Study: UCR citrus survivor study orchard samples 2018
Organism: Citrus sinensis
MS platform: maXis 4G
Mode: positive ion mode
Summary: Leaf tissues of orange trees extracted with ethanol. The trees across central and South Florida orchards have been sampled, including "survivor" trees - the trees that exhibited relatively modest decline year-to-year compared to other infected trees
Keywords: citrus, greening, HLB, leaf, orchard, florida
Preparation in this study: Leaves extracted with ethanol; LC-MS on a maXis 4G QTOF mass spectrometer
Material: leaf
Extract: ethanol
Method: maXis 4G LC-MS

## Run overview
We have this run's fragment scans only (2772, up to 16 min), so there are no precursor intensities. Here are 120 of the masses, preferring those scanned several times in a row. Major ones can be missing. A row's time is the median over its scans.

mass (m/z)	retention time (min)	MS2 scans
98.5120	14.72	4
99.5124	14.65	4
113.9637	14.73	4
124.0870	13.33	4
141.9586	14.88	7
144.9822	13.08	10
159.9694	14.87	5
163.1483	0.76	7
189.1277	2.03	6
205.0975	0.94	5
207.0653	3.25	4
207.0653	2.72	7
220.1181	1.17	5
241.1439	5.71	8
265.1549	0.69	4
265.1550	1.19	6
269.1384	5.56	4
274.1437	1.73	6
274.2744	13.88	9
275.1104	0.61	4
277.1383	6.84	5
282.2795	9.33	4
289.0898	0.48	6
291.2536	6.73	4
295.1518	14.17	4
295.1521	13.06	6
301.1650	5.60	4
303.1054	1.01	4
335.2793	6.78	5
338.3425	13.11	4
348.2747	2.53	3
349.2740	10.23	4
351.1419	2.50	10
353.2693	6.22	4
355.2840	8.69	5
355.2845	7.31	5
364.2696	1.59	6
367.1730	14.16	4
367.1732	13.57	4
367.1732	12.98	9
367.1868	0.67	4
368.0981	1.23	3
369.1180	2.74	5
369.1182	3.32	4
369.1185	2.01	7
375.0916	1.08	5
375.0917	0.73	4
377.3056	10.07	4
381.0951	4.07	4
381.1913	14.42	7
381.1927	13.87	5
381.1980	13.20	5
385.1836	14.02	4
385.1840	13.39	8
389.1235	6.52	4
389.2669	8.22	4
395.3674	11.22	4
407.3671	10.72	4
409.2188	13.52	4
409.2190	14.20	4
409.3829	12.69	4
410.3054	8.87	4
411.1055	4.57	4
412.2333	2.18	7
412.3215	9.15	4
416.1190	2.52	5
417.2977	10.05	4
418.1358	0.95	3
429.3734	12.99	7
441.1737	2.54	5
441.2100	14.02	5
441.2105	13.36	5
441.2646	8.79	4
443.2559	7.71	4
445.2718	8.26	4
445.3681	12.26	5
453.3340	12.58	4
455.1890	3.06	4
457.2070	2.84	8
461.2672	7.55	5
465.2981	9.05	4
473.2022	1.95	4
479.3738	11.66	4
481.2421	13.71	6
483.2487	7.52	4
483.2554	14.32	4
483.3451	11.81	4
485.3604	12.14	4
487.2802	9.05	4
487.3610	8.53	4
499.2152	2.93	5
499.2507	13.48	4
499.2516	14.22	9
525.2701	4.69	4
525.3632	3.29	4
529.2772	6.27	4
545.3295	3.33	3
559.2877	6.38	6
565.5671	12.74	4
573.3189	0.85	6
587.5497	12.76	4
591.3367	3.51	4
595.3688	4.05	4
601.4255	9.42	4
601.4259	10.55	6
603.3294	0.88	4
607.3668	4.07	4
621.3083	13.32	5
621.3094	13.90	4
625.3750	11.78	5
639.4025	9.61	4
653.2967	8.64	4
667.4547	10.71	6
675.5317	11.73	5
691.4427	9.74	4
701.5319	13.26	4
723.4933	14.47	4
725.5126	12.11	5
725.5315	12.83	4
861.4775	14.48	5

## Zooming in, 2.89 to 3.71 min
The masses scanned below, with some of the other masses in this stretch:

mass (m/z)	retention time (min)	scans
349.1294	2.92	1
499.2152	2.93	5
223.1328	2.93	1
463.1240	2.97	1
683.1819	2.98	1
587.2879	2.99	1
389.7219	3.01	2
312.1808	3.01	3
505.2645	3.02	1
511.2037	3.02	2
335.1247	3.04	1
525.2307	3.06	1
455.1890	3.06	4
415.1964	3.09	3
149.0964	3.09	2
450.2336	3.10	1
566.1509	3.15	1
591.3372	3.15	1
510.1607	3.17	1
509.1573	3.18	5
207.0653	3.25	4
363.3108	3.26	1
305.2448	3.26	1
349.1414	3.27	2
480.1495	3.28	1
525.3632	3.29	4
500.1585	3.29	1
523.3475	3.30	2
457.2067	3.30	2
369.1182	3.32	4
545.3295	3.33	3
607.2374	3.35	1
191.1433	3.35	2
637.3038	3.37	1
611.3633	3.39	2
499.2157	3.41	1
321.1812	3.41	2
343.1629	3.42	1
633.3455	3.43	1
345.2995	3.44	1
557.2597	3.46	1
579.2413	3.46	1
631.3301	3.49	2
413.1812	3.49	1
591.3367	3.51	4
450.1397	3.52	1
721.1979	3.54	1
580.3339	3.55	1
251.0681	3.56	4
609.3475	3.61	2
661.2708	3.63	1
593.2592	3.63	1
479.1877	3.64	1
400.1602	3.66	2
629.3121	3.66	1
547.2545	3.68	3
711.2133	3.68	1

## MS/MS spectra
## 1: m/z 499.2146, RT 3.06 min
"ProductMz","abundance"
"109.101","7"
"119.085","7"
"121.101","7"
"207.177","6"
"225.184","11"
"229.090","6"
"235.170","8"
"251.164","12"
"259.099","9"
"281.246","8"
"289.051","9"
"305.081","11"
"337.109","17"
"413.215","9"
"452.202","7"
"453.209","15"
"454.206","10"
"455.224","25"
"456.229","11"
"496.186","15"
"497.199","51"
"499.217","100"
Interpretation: Ion formula probably C22H36NaO11+. This scan alone may not settle the call.

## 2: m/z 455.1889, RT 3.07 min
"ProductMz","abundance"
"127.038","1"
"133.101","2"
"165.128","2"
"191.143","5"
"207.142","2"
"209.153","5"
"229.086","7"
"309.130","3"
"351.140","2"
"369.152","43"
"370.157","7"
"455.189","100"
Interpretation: Ion C20H32NaO10+, likely [M+Na]+ of C20H32O10; structure open. Confidence 0.84.
Peaks: 133.101: C10H13+ | 165.128: C11H17O+ | 191.143: C13H19O+ | 209.153: C13H21O2+ | 229.086: C14H13O3+ | 309.130: C14H22NaO6+ (C6H10O4 lost) | 351.140: C16H24NaO7+ (C4H8O3 lost) | 369.152: C16H26NaO8+ (C4H6O2 lost) | 455.189: C20H32NaO10+ precursor

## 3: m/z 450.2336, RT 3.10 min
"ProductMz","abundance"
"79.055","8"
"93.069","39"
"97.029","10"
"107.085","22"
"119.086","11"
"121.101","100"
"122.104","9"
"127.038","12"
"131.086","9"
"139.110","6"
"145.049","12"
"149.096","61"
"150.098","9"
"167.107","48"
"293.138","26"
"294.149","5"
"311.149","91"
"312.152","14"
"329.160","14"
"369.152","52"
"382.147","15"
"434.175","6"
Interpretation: Appears at about the same time as scan 2, and the two masses fit one molecule, C20H32O10, as [M+Na]+ there and [M+NH4]+ here. That would make the ion C20H36NO10+.
Peaks: 93.069: C7H9+ | 97.029: C5H5O2+ | 107.085: C8H11+ | 119.086: C9H11+ | 121.101: C9H13+ | 127.038: C6H7O3+ | 131.086: C10H11+ | 145.049: C6H9O4+ | 149.096: C10H13O+ | 167.107: C10H15O2+ | 329.160: C16H25O7+ (C4H11NO3 lost)
Possible structures for C20H32O10 [M+NH4]+ (probability): 21% C=CC(C)(O)CCC=C(C)C(=O)OCC1OC(OC(C)(C)C(=O)O)C(O)C(O)C1O | 79% other

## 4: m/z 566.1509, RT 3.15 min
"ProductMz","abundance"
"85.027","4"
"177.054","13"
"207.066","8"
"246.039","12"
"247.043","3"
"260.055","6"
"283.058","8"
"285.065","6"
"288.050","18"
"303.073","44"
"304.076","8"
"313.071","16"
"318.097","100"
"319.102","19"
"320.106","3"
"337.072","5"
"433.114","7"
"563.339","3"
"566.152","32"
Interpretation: Ion formula C25H28NO14+; adduct and structure open. This scan alone may not settle the call. Confidence 0.91.
Peaks: 177.054: C10H9O3+ | 246.039: C12H8NO5+ | 260.055: C13H10NO5+ | 288.050: C14H10NO6+ | 303.073: C15H13NO6+• | 313.071: C17H13O6+ | 318.097: C16H16NO6+ | 433.114: C21H21O10+ (C4H7NO4 lost) | 566.152: C25H28NO14+ precursor

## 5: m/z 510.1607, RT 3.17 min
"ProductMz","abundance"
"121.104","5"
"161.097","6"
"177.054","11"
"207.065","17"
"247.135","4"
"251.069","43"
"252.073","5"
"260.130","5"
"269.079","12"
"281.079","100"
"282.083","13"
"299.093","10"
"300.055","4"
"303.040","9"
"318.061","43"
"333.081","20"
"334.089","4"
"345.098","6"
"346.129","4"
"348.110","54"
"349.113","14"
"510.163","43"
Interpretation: Ion C23H28NO12+, likely [M+H]+ of C23H27NO12; structure open.

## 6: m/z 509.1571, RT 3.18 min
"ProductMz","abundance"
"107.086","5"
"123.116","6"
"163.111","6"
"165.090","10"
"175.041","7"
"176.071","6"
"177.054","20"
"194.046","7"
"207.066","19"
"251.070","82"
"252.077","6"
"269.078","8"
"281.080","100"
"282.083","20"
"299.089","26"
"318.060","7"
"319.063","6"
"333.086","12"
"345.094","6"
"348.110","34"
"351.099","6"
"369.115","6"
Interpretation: Fragments with one fitting formula: 163.111 C11H15O+, 107.086 C8H11+.

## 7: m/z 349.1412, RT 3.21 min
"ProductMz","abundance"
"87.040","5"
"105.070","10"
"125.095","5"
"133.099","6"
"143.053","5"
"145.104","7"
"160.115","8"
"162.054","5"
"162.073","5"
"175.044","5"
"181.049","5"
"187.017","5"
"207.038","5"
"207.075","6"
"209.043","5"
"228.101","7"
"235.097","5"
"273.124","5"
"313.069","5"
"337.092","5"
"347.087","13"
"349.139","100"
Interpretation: Ion formula probably C20H22NaO4+. This scan alone may not settle the call.

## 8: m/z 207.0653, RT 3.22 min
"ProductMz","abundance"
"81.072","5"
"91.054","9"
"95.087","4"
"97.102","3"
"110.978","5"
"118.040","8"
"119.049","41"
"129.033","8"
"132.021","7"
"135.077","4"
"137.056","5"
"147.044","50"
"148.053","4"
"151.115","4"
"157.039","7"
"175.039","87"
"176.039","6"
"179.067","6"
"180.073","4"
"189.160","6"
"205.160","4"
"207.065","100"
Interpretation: Ion formula C11H11O4+; adduct and structure open. This scan alone may not settle the call. Confidence 0.98.
Peaks: 91.054: C7H7+ (C4H4O4 lost) | 119.049: C8H7O+ (C3H4O3 lost) | 129.033: C9H5O+ (C2H6O3 lost) | 147.044: C9H7O2+ (C2H4O2 lost) | 175.039: C10H7O3+ (CH4O lost) | 207.065: C11H11O4+ precursor
Possible structures for C11H12O5 [M+H-H2O]+ (probability): 23% Sinapic acid, COc1cc(C=CC(=O)O)cc(OC)c1O | 77% other

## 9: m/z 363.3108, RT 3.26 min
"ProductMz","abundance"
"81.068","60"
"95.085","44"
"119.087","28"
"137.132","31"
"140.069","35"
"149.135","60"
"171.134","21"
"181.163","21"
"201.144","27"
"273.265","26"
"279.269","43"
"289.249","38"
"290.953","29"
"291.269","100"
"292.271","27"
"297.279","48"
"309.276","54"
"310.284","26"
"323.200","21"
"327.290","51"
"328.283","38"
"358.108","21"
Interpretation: Ion formula probably C20H43O5+. Some main peaks are unassigned, so the spectrum may be mixed.

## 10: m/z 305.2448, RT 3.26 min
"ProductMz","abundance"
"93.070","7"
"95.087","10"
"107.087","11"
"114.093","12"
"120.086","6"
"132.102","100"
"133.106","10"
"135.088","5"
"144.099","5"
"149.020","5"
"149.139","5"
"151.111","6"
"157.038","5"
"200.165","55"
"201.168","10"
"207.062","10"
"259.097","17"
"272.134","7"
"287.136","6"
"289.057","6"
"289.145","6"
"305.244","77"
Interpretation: Ion C15H33N2O4+, likely [M+H]+ of C15H32N2O4; structure open. This scan alone may not settle the call. Confidence 0.70.
Peaks: 93.070: C7H9+ | 132.102: C6H14NO2+ (C9H19NO2 lost) | 151.111: C10H15O+ | 200.165: C11H22NO2+ (C4H11NO2 lost) | 305.244: C15H33N2O4+ precursor

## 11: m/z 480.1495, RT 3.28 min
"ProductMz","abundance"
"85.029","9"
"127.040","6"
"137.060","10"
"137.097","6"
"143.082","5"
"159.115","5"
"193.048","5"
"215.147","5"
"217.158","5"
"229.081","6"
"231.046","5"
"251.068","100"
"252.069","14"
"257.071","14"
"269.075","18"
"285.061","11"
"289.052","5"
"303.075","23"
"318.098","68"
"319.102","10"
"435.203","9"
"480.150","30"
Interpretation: Ion formula probably C22H26NO11+. This scan alone may not settle the call.

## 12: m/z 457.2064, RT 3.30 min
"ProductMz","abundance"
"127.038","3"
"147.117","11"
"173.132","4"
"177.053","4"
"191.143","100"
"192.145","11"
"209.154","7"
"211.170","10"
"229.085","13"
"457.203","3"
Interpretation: Ion formula probably C22H33O10+. Confidence 0.75.
Peaks: 147.117: C11H15+ | 191.143: C13H19O+ | 209.154: C13H21O2+ | 211.170: C13H23O2+ | 229.085: C14H13O3+ | 457.203: C22H33O10+ precursor

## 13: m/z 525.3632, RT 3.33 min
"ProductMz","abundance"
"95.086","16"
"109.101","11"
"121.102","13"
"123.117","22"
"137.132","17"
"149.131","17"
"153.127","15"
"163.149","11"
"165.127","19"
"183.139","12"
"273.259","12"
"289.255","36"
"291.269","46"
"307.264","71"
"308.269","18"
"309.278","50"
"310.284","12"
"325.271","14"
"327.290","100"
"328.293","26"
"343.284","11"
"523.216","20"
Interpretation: Ion C26H53O10+, likely [M+H]+ of C26H52O10; structure open.

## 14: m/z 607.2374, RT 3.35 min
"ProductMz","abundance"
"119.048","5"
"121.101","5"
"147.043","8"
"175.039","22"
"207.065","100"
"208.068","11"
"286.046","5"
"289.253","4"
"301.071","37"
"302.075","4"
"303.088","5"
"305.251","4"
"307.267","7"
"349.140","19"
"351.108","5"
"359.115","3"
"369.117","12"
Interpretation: Ion C30H39O13+, likely [M+H]+ of C30H38O13; structure open. Confidence 0.73.
Peaks: 121.101: C9H13+ | 147.043: C9H7O2+ | 175.039: C10H7O3+ | 207.065: C11H11O4+ | 289.253: C20H33O+ | 301.071: C16H13O6+ | 351.108: C17H19O8+ | 369.117: C17H21O9+

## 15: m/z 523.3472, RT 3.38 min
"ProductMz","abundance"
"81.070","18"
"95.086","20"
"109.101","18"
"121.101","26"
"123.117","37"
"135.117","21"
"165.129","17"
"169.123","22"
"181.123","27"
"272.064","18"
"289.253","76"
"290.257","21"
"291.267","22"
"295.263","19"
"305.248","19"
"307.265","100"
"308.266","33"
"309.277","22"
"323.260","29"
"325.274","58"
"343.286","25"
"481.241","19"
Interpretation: Ion formula probably C26H51O10+.

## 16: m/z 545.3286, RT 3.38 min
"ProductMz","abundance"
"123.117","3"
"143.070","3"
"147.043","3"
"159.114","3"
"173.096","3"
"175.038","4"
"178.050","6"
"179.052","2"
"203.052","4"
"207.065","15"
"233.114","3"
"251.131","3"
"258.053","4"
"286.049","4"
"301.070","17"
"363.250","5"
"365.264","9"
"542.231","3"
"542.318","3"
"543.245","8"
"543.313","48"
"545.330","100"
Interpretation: Precursor loses C6H12O6 to 365.264. Fragments with one fitting formula: 123.117 C9H15+.

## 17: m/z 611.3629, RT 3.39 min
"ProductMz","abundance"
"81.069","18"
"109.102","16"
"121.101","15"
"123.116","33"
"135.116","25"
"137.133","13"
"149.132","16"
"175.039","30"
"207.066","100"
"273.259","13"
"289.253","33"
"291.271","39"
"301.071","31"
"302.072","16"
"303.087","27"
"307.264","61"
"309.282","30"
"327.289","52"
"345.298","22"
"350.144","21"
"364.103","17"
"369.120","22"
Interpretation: Fragments with one fitting formula: 149.132 C11H17+, 137.133 C10H17+, 123.116 C9H15+, 121.101 C9H13+, 81.069 C6H9+.

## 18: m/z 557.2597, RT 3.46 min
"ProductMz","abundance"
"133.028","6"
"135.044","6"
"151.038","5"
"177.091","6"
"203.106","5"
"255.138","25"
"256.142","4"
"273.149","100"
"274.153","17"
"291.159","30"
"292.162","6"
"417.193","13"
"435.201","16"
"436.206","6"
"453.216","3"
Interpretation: Ion C27H41O12+, likely [M+H]+ of C27H40O12; structure open. Confidence 0.94.
Peaks: 133.028: C8H5O2+ | 135.044: C8H7O2+ | 177.091: C11H13O2+ | 203.106: C13H15O2+ | 255.138: C17H19O2+ | 273.149: C17H21O3+ | 291.159: C17H23O4+ | 435.201: C23H31O8+ (C4H10O4 lost)

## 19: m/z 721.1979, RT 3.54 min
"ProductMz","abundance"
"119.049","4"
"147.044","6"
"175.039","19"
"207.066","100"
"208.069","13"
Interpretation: Ion formula probably C33H37O18+. Confidence 0.67.
Peaks: 119.049: C8H7O+ | 147.044: C9H7O2+ | 175.039: C10H7O3+ | 207.066: C11H11O4+

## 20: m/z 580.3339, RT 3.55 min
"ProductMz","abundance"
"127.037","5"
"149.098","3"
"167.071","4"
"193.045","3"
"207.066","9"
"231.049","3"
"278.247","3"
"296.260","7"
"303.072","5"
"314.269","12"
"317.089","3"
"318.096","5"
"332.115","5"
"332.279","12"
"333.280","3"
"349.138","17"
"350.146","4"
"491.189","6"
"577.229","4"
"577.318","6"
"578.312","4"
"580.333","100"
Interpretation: Ion formula probably C27H50NO12+.

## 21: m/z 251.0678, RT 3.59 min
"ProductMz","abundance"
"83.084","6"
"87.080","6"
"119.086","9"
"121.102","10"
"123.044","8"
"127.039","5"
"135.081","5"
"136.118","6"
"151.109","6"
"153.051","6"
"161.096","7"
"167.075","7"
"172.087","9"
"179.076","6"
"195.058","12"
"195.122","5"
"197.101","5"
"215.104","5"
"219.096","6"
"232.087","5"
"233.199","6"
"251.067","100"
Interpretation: Fragments with one fitting formula: 172.087 C10H10N3+, 127.039 C6H7O3+, 123.044 C7H7O2+, 87.080 C5H11O+.

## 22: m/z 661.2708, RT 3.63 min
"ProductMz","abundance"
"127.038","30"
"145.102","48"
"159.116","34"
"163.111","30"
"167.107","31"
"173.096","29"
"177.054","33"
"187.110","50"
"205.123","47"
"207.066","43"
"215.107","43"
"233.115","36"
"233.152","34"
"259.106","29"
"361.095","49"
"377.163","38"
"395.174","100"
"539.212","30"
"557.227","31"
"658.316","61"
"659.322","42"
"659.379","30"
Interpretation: Fragments with one fitting formula: 163.111 C11H15O+.

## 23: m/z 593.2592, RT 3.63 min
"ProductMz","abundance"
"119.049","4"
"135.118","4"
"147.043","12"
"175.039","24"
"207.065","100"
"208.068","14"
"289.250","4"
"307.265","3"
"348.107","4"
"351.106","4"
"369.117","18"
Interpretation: Ion formula probably C30H41O12+. Confidence 0.84.
Peaks: 119.049: C8H7O+ | 147.043: C9H7O2+ | 175.039: C10H7O3+ | 207.065: C11H11O4+ | 369.117: C17H21O9+

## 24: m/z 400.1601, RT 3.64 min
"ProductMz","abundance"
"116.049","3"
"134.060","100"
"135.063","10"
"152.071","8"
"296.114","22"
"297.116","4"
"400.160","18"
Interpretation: Ion formula probably C18H26NO9+. Confidence 0.58.
Peaks: 134.060: C8H8NO+ | 152.071: C8H10NO2+ | 296.114: C14H18NO6+ (C4H8O3 lost) | 400.160: C18H26NO9+ precursor
Possible structures for C18H25NO9 [M+H]+ (probability): 11% CNc1ccccc1C(=O)OCC1OC(OC(C)(C)C(=O)O)C(O)C(O)C1O (in silico) | 89% other

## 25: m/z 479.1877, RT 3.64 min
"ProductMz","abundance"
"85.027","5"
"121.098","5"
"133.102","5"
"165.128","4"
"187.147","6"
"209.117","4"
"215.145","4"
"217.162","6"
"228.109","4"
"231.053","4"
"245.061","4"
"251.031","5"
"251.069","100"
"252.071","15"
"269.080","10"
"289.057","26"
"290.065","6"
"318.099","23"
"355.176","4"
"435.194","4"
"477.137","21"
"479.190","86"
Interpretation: Ion formula probably C22H32NaO10+. This scan alone may not settle the call. Confidence 0.88.
Peaks: 85.027: C4H5O2+ | 133.102: C10H13+ | 165.128: C11H17O+ | 479.190: C22H32NaO10+ precursor

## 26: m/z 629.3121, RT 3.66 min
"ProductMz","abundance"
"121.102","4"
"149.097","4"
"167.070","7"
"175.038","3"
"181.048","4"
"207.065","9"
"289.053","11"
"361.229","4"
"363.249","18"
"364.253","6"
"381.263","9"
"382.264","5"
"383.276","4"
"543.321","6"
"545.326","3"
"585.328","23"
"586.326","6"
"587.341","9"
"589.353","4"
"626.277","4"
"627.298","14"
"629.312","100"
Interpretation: Fragments with one fitting formula: 121.102 C9H13+.

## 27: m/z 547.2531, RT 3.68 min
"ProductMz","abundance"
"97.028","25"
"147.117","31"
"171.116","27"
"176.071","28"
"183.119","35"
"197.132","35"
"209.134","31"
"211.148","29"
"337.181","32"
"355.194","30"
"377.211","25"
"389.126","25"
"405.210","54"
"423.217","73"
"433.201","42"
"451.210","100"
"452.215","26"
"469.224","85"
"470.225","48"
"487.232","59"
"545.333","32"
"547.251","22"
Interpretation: Ion formula C29H39O10+; adduct and structure open. Confidence 0.99.
Peaks: 97.028: C5H5O2+ | 147.117: C11H15+ | 171.116: C13H15+ | 197.132: C15H17+ | 211.148: C16H19+ | 337.181: C22H25O3+ | 377.211: C25H29O3+ (C4H10O7 lost) | 423.217: C26H31O5+ (C3H8O5 lost) | 433.201: C27H29O5+ | 451.210: C27H31O6+ | 487.232: C27H35O8+ (C2H4O2 lost) | 547.251: C29H39O10+ precursor

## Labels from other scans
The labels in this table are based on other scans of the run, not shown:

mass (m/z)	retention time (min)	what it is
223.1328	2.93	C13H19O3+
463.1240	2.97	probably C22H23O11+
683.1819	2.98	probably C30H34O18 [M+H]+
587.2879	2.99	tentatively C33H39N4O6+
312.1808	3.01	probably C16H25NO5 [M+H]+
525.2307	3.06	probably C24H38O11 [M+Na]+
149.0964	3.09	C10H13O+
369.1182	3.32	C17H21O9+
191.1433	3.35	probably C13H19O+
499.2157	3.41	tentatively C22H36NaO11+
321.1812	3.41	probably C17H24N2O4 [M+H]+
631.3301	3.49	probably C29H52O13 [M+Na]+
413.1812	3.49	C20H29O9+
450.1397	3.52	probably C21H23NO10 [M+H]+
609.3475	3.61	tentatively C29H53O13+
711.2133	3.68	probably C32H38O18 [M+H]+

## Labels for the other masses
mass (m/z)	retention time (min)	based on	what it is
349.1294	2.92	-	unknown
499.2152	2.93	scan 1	tentatively C22H36NaO11+
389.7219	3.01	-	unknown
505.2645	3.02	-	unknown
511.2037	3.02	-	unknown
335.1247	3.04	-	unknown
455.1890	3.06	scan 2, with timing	probably [M+Na]+ of the molecule that gives 450.2336 (C20H32O10)
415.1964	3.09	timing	probably [M+H-H2O]+ of the molecule that gives 450.2336 (C20H32O10)
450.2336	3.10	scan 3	probably C20H32O10 [M+NH4]+
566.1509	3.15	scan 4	probably C25H28NO14+
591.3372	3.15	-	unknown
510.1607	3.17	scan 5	probably C23H27NO12 [M+H]+
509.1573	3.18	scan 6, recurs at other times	unknown (perhaps background, or a peak's tail)
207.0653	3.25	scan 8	probably C11H11O4+
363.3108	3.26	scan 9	tentatively C20H43O5+ (the spectrum may be mixed)
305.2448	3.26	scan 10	probably C15H32N2O4 [M+H]+
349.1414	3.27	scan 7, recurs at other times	tentatively C20H22NaO4+ (perhaps background, or a peak's tail)
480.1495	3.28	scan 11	tentatively C22H26NO11+
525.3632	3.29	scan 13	probably C26H52O10 [M+H]+
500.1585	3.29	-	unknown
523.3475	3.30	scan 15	tentatively C26H51O10+
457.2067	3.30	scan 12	tentatively C22H33O10+
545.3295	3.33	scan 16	unknown
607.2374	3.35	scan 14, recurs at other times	probably C30H38O13 [M+H]+ (perhaps background, or a peak's tail)
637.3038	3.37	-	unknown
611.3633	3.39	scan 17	unknown
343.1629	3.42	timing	probably [M+Na]+ of the molecule that gives 321.1812 (C17H24N2O4)
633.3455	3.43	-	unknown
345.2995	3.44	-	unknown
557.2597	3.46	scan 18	probably C27H40O12 [M+H]+
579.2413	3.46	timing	probably [M+Na]+ of the molecule that gives 557.2597 (C27H40O12)
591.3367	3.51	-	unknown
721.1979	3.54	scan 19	tentatively C33H37O18+
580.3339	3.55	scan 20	tentatively C27H50NO12+
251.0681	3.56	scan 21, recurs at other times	unknown (perhaps background, or a peak's tail)
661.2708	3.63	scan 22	unknown
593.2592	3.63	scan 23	tentatively C30H41O12+
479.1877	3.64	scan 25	tentatively C22H32NaO10+
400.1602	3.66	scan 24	tentatively C18H26NO9+
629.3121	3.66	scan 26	unknown
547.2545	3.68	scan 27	C29H39O10+

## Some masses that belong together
- At 3.10 min, 3 masses probably come from one molecule, C20H32O10: 450.2336 [M+NH4]+, 455.1890 [M+Na]+ and 415.1964 [M+H-H2O]+.
- At 3.41 min, 2 masses probably come from one molecule, C17H24N2O4: 321.1812 [M+H]+ and 343.1629 [M+Na]+.
- At 3.46 min, 2 masses probably come from one molecule, C27H40O12: 557.2597 [M+H]+ and 579.2413 [M+Na]+.